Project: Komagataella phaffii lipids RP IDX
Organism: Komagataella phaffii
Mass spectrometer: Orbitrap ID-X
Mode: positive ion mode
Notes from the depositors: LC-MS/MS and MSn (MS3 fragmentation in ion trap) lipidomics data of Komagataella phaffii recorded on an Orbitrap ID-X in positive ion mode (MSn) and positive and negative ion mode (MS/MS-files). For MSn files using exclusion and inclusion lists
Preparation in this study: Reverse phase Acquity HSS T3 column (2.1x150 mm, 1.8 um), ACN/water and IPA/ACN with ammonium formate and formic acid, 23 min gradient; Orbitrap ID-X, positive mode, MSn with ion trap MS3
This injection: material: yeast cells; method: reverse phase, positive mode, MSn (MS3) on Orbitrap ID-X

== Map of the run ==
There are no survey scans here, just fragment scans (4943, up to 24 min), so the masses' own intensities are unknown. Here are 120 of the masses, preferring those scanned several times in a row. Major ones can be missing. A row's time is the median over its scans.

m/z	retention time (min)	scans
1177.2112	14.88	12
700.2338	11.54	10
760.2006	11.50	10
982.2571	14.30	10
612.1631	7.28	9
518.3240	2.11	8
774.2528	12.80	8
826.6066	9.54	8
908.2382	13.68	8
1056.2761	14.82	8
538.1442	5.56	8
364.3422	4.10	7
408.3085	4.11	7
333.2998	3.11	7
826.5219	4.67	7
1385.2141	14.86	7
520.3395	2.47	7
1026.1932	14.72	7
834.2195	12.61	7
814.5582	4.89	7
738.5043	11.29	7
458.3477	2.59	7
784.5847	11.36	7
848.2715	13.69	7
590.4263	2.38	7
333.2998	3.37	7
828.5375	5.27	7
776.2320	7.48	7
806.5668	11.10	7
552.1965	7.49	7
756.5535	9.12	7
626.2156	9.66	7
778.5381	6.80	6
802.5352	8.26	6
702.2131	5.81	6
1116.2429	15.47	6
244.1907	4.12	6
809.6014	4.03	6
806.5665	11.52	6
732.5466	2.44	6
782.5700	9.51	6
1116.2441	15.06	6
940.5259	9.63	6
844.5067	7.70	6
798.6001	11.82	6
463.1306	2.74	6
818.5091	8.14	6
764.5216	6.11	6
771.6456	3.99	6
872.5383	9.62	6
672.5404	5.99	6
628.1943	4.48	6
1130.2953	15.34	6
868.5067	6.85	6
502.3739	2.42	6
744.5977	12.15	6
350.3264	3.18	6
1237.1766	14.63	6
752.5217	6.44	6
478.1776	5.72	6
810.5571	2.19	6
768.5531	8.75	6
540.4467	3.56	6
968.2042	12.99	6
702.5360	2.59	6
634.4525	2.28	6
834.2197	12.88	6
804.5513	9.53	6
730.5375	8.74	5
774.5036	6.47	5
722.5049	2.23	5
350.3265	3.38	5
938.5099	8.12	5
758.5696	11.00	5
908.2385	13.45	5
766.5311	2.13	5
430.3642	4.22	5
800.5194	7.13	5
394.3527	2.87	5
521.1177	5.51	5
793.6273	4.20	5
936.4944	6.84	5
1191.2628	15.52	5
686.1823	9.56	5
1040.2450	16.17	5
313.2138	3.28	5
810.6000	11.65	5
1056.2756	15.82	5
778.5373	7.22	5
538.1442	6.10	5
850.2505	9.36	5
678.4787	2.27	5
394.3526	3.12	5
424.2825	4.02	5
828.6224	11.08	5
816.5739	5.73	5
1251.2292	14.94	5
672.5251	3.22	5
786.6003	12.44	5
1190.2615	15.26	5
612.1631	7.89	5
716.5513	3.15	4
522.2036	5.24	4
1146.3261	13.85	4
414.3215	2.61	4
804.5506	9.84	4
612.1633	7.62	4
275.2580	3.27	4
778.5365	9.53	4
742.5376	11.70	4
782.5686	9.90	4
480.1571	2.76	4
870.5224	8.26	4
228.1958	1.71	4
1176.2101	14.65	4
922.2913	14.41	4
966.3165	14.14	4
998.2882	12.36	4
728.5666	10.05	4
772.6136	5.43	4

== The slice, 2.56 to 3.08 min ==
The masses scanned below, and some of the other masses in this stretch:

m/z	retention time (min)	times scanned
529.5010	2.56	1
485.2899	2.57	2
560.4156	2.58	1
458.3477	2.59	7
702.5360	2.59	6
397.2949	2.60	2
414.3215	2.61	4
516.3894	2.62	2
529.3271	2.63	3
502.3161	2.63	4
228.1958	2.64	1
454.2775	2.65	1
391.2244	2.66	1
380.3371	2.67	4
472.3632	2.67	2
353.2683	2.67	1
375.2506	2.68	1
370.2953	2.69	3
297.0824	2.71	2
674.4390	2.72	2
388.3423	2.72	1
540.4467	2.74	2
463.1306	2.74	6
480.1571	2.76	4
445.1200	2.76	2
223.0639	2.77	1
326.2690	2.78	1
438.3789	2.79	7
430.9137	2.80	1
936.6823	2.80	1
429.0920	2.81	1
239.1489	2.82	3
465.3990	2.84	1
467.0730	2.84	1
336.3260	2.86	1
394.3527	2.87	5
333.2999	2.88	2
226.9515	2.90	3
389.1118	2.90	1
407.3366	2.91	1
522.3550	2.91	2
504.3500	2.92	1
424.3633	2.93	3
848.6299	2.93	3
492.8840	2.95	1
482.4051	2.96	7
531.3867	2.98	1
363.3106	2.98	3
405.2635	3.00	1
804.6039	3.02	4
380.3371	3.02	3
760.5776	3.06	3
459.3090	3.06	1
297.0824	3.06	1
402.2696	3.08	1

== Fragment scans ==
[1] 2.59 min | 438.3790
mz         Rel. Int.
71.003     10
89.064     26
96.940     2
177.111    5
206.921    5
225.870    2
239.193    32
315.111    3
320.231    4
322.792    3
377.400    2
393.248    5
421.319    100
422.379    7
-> Composition C23H52NO6+; not identified further. This scan alone may not settle the call. Some main peaks are unassigned, so the spectrum may be mixed.

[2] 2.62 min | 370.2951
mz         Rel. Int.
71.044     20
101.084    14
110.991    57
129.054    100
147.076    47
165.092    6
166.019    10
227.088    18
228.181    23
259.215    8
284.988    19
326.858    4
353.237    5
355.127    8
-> Best ion formula, uncertain: C21H40NO4+. Some main peaks are unassigned, so the spectrum may be mixed.

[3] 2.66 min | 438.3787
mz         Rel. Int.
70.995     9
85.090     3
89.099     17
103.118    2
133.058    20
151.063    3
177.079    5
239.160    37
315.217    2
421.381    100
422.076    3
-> Composition C23H52NO6+; not identified further. This scan alone may not settle the call. Some main peaks are unassigned, so the spectrum may be mixed.

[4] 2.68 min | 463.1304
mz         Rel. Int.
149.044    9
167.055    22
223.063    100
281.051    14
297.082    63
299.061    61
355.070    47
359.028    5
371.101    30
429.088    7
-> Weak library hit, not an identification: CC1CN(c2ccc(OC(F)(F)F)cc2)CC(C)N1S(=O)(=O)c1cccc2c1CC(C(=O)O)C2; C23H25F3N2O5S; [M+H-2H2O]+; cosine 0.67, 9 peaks. By mass alone: 149.044 C5H9O5+.

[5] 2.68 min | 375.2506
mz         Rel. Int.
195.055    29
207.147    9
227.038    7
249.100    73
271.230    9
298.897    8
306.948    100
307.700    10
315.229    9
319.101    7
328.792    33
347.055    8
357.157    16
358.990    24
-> Best ion formula, uncertain: C21H36NaO4+. Another ion of the same compound would help confirm this. Some main peaks are unassigned, so the spectrum may be mixed.

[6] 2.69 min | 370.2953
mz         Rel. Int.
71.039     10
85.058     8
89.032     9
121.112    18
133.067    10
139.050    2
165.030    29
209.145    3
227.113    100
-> Best ion formula, uncertain: C21H40NO4+. This scan alone may not settle the call.

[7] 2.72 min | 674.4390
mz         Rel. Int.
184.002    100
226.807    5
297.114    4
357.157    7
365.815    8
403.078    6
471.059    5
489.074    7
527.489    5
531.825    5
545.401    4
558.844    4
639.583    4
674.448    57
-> Ranked ion formulas (unconfirmed): C35H65NO9P+, score 0.17.

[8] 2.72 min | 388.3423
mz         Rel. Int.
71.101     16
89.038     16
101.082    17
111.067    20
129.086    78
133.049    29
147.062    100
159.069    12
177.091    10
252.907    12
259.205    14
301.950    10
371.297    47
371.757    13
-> By mass alone: 133.049 C5H9O4+, 101.082 C3H9N4+, 89.038 C7H5+.

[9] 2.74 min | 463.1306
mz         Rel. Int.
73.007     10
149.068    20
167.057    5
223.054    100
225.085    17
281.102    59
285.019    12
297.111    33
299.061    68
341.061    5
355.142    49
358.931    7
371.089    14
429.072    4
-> Composition C23H22F3N2O3S+; not identified further. This scan alone may not settle the call. Confidence 0.90.
Peaks: m/z 285.019 C13H8F3O2S+; m/z 299.061 C16H13NO3S+•; m/z 371.089 C21H14F3O3+ loss of C2H8N2S

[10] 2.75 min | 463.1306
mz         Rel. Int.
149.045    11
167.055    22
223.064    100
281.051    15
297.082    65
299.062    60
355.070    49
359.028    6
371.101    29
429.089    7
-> Unknown.

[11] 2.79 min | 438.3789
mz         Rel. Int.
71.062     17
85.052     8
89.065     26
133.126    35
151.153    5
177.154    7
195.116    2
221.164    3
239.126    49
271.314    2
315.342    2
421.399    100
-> Composition C23H52NO6+; not identified further. This scan alone may not settle the call. Some main peaks are unassigned, so the spectrum may be mixed.

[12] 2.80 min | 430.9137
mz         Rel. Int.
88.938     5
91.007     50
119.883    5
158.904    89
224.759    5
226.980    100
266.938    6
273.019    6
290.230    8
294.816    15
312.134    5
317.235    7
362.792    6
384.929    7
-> Likely salt cluster ion. Confidence 0.65.

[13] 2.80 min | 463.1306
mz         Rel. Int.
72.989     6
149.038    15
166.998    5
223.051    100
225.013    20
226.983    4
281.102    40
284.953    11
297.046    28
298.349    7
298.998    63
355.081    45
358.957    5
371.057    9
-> Composition C23H22F3N2O3S+; not identified further. This scan alone may not settle the call. Confidence 0.91.
Peaks: m/z 72.989 F3O+; m/z 297.046 C16H7F2N2O2+; m/z 298.998 C13H6F3O3S+; m/z 355.081 C20H12F3NO2+•

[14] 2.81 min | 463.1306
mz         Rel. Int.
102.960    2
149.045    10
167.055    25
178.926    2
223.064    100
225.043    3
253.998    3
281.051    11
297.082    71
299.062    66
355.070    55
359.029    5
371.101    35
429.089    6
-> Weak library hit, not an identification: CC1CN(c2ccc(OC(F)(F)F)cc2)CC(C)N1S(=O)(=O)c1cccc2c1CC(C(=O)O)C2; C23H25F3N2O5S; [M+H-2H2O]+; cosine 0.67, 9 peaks.

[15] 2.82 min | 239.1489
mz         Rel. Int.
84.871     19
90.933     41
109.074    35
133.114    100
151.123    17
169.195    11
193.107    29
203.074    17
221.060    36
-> Neutral losses: C2H6O to 193.107. By mass alone: 151.123 C9H15N2+.

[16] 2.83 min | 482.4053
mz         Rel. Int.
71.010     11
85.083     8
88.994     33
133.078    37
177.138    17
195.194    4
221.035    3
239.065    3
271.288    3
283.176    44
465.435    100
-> Composition C25H56NO7+; not identified further. This scan alone may not settle the call. Some main peaks are unassigned, so the spectrum may be mixed.

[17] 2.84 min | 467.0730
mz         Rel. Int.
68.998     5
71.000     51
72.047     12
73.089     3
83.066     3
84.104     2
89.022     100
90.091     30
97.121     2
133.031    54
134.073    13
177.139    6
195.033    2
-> By mass alone: 90.091 C4H12NO+.

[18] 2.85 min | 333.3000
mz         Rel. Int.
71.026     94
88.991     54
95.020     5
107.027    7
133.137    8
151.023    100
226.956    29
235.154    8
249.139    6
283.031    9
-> Composition C19H41O4+; not identified further. This scan alone may not settle the call. Some main peaks are unassigned, so the spectrum may be mixed.

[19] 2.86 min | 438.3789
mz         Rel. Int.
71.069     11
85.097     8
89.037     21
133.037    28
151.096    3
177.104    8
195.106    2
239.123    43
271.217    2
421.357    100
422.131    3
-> Composition C23H52NO6+; not identified further. This scan alone may not settle the call.

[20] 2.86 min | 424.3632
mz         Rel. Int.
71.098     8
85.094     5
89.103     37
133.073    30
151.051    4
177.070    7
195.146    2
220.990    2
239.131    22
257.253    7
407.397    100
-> Composition C22H50NO6+; not identified further. This scan alone may not settle the call. Some main peaks are unassigned, so the spectrum may be mixed.

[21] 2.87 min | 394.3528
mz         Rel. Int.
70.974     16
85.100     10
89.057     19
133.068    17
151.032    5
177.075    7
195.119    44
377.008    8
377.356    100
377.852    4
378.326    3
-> Composition C21H48NO5+; not identified further. This scan alone may not settle the call. Some main peaks are unassigned, so the spectrum may be mixed.

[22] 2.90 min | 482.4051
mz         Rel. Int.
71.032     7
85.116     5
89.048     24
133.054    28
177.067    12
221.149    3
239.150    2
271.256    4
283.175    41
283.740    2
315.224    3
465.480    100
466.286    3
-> Composition C25H56NO7+; not identified further. This scan alone may not settle the call. Some main peaks are unassigned, so the spectrum may be mixed.

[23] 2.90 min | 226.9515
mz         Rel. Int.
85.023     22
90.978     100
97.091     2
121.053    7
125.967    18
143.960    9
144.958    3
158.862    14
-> Likely salt cluster ion. Confidence 0.65.

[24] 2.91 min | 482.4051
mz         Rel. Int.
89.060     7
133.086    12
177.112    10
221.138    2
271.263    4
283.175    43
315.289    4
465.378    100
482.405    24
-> Ion C25H56NO7+, likely [M+NH4]+ of C25H52O7; structure open. Confidence 0.88. Class: Organooxygen compounds.
Structure candidates for C25H52O7 [M+NH4]+, most likely first: 0.33 CCCCCCCCCCCCCOCCOCCOCCOCCOCCOCCO; 0.15 CC(C)CCCCCCCCCCOCCOCCOCCOCCOCCOCCO; 0.52 not listed
Peaks: m/z 283.175 C12H27O7+; m/z 465.378 C25H53O7+ loss of NH3; m/z 482.405 C25H56NO7+ (precursor)

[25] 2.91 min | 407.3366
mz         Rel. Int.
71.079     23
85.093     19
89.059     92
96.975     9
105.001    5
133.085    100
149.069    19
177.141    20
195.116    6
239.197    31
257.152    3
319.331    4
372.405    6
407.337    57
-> Likely Laureth-5, CCCCCCCCCCCCOCCOCCOCCOCCOCCO or a close isomer (C22H46O6, [M+H]+). Confidence 0.83. Class: Organooxygen compounds.
Structure candidates for C22H46O6 [M+H]+, most likely first: 0.27 Laureth-5, CCCCCCCCCCCCOCCOCCOCCOCCOCCO; 0.12 CCCCCCOCCOCCOCCOCCOCCOCCCCCC; 0.11 CCCCCCCOCCOCCOCCOCCOCCOCCCCC; 0.50 not listed

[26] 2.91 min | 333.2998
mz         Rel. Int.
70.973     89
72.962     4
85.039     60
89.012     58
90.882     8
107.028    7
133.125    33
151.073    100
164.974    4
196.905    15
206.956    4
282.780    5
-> Composition C19H41O4+; not identified further. This scan alone may not settle the call. Some main peaks are unassigned, so the spectrum may be mixed.

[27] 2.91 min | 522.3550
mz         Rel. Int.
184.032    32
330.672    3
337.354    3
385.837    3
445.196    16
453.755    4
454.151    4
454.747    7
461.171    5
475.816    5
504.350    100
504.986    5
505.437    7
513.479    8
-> Best ion formula, uncertain: C26H53NO7P+.

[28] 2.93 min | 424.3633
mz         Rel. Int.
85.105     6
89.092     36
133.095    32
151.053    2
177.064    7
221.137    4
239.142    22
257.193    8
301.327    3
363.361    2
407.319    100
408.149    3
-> Comes out with scan 25, and together they fit one molecule, C22H46O6, as [M+H]+ there and [M+NH4]+ here. The ion is then C22H50NO6+.

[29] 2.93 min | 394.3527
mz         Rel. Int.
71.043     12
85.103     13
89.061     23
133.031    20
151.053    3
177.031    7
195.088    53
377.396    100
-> Composition C21H48NO5+; not identified further. This scan alone may not settle the call. Some main peaks are unassigned, so the spectrum may be mixed.

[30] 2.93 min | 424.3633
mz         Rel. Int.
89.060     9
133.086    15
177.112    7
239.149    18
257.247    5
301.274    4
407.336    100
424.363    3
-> Elutes with scan 25, and the two masses fit one molecule, C22H46O6, as [M+H]+ there and [M+NH4]+ here. Likely Laureth-5, CCCCCCCCCCCCOCCOCCOCCOCCOCCO or a close isomer (C22H46O6, [M+NH4]+). Confidence 0.75. Class: Organooxygen compounds.
Peaks: m/z 239.149 C10H23O6+; m/z 407.336 C22H47O6+ loss of NH3; m/z 424.363 C22H50NO6+ (precursor)

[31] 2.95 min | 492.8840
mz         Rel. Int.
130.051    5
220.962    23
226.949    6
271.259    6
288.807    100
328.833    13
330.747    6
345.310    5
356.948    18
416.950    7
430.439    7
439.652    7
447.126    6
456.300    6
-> Likely inorganic or metal-containing ion. Confidence 0.65.

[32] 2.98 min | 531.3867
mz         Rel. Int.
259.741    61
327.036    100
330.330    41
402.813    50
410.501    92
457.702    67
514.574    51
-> Composition C27H56NaO8+; not identified further. Another ion of the same compound would help confirm this.

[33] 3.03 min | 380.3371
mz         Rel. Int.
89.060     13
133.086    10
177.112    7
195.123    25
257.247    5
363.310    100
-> Likely 3,6,9,12-Tetraoxatetracosan-1-ol, CCCCCCCCCCCCOCCOCCOCCOCCO or a close isomer (C20H42O5, [M+NH4]+). Confidence 0.74. Class: Organooxygen compounds.
Peaks: m/z 195.123 C8H19O5+; m/z 363.310 C20H43O5+ loss of NH3

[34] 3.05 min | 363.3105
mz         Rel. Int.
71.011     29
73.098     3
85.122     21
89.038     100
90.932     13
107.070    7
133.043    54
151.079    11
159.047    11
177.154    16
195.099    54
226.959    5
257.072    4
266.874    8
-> Appears at about the same time as scan 33, and the two masses fit one molecule, C20H42O5, as [M+NH4]+ there and [M+H]+ here. That would make the ion C20H43O5+.

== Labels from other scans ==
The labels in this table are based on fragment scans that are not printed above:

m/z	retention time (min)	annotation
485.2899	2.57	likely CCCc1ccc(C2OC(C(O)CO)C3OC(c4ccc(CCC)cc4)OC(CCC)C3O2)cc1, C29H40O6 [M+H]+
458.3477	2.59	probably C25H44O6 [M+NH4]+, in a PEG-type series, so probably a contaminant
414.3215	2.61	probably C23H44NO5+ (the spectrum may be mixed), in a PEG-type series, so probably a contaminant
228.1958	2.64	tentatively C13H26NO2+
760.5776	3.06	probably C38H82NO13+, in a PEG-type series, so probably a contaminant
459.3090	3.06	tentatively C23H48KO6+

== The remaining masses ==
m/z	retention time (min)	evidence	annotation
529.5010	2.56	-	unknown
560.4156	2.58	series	probably an ethoxylated polymer, in a series with steps of C2H4O
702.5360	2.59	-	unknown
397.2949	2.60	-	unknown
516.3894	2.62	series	probably an ethoxylated polymer, in a series with steps of C2H4O
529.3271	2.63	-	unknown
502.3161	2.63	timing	probably [M+NH4]+ of the molecule that gives 485.2899 (C29H40O6)
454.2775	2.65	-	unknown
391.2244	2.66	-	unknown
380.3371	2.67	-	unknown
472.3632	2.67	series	probably an ethoxylated polymer, in a series with steps of C2H4O
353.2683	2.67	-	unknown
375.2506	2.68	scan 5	tentatively C21H36NaO4+ (the spectrum may be mixed)
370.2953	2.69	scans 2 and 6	tentatively C21H40NO4+ (the spectrum may be mixed), in a PEG-type series, so probably a contaminant
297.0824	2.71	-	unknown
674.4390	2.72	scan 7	unknown
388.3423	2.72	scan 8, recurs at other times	unknown (perhaps background, or a peak's tail)
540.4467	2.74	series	probably an ethoxylated polymer, in a series with steps of C2H4O
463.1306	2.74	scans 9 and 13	probably C23H22F3N2O3S+
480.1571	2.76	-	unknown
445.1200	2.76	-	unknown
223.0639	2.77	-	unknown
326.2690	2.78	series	probably an ethoxylated polymer, in a series with steps of C2H4O
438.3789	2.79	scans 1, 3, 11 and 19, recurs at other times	probably C23H52NO6+ (the spectrum may be mixed) (perhaps background, or a peak's tail)
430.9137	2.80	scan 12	probably a salt cluster ion
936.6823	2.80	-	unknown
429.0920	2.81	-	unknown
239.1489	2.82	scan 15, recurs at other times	unknown (perhaps background, or a peak's tail)
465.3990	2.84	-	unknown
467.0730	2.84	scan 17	unknown
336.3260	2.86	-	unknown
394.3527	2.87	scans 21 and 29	probably C21H48NO5+ (the spectrum may be mixed)
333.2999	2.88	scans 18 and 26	probably C19H41O4+ (the spectrum may be mixed)
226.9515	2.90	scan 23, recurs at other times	probably a salt cluster ion (perhaps background, or a peak's tail)
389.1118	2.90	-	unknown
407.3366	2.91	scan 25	likely Laureth-5 or an isomer, C22H46O6 [M+H]+, usually a lab contaminant
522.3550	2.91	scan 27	tentatively C26H53NO7P+
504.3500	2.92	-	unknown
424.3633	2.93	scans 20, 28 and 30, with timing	probably [M+NH4]+ of the molecule that gives 407.3366 (likely Laureth-5 or an isomer), usually a lab contaminant
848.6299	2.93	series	probably an ethoxylated polymer, in a series with steps of C2H4O
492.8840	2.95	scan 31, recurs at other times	probably an inorganic or metal-containing ion (perhaps background, or a peak's tail)
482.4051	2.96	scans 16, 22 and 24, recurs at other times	probably C25H52O7 [M+NH4]+ (perhaps background, or a peak's tail)
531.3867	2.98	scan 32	probably C27H56NaO8+
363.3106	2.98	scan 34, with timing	probably [M+H]+ of the molecule that gives 380.3371 (likely 3,6,9,12-Tetraoxatetracosan-1-ol or an isomer), usually a lab contaminant
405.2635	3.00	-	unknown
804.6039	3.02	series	probably an ethoxylated polymer, in a series with steps of C2H4O
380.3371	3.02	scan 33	likely 3,6,9,12-Tetraoxatetracosan-1-ol or an isomer, C20H42O5 [M+NH4]+, usually a lab contaminant
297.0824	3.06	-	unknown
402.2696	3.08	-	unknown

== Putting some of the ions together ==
- At 2.57 min, 2 masses probably come from one molecule, likely CCCc1ccc(C2OC(C(O)CO)C3OC(c4ccc(CCC)cc4)OC(CCC)C3O2)cc1 (C29H40O6): 485.2899 [M+H]+ and 502.3161 [M+NH4]+.
- At 2.91 min, 2 masses probably come from one molecule, likely Laureth-5 or an isomer (C22H46O6), usually a lab contaminant: 407.3366 [M+H]+ and 424.3633 [M+NH4]+.
- At 3.02 min, 2 masses probably come from one molecule, likely 3,6,9,12-Tetraoxatetracosan-1-ol or an isomer (C20H42O5), usually a lab contaminant: 380.3371 [M+NH4]+ and 363.3106 [M+H]+.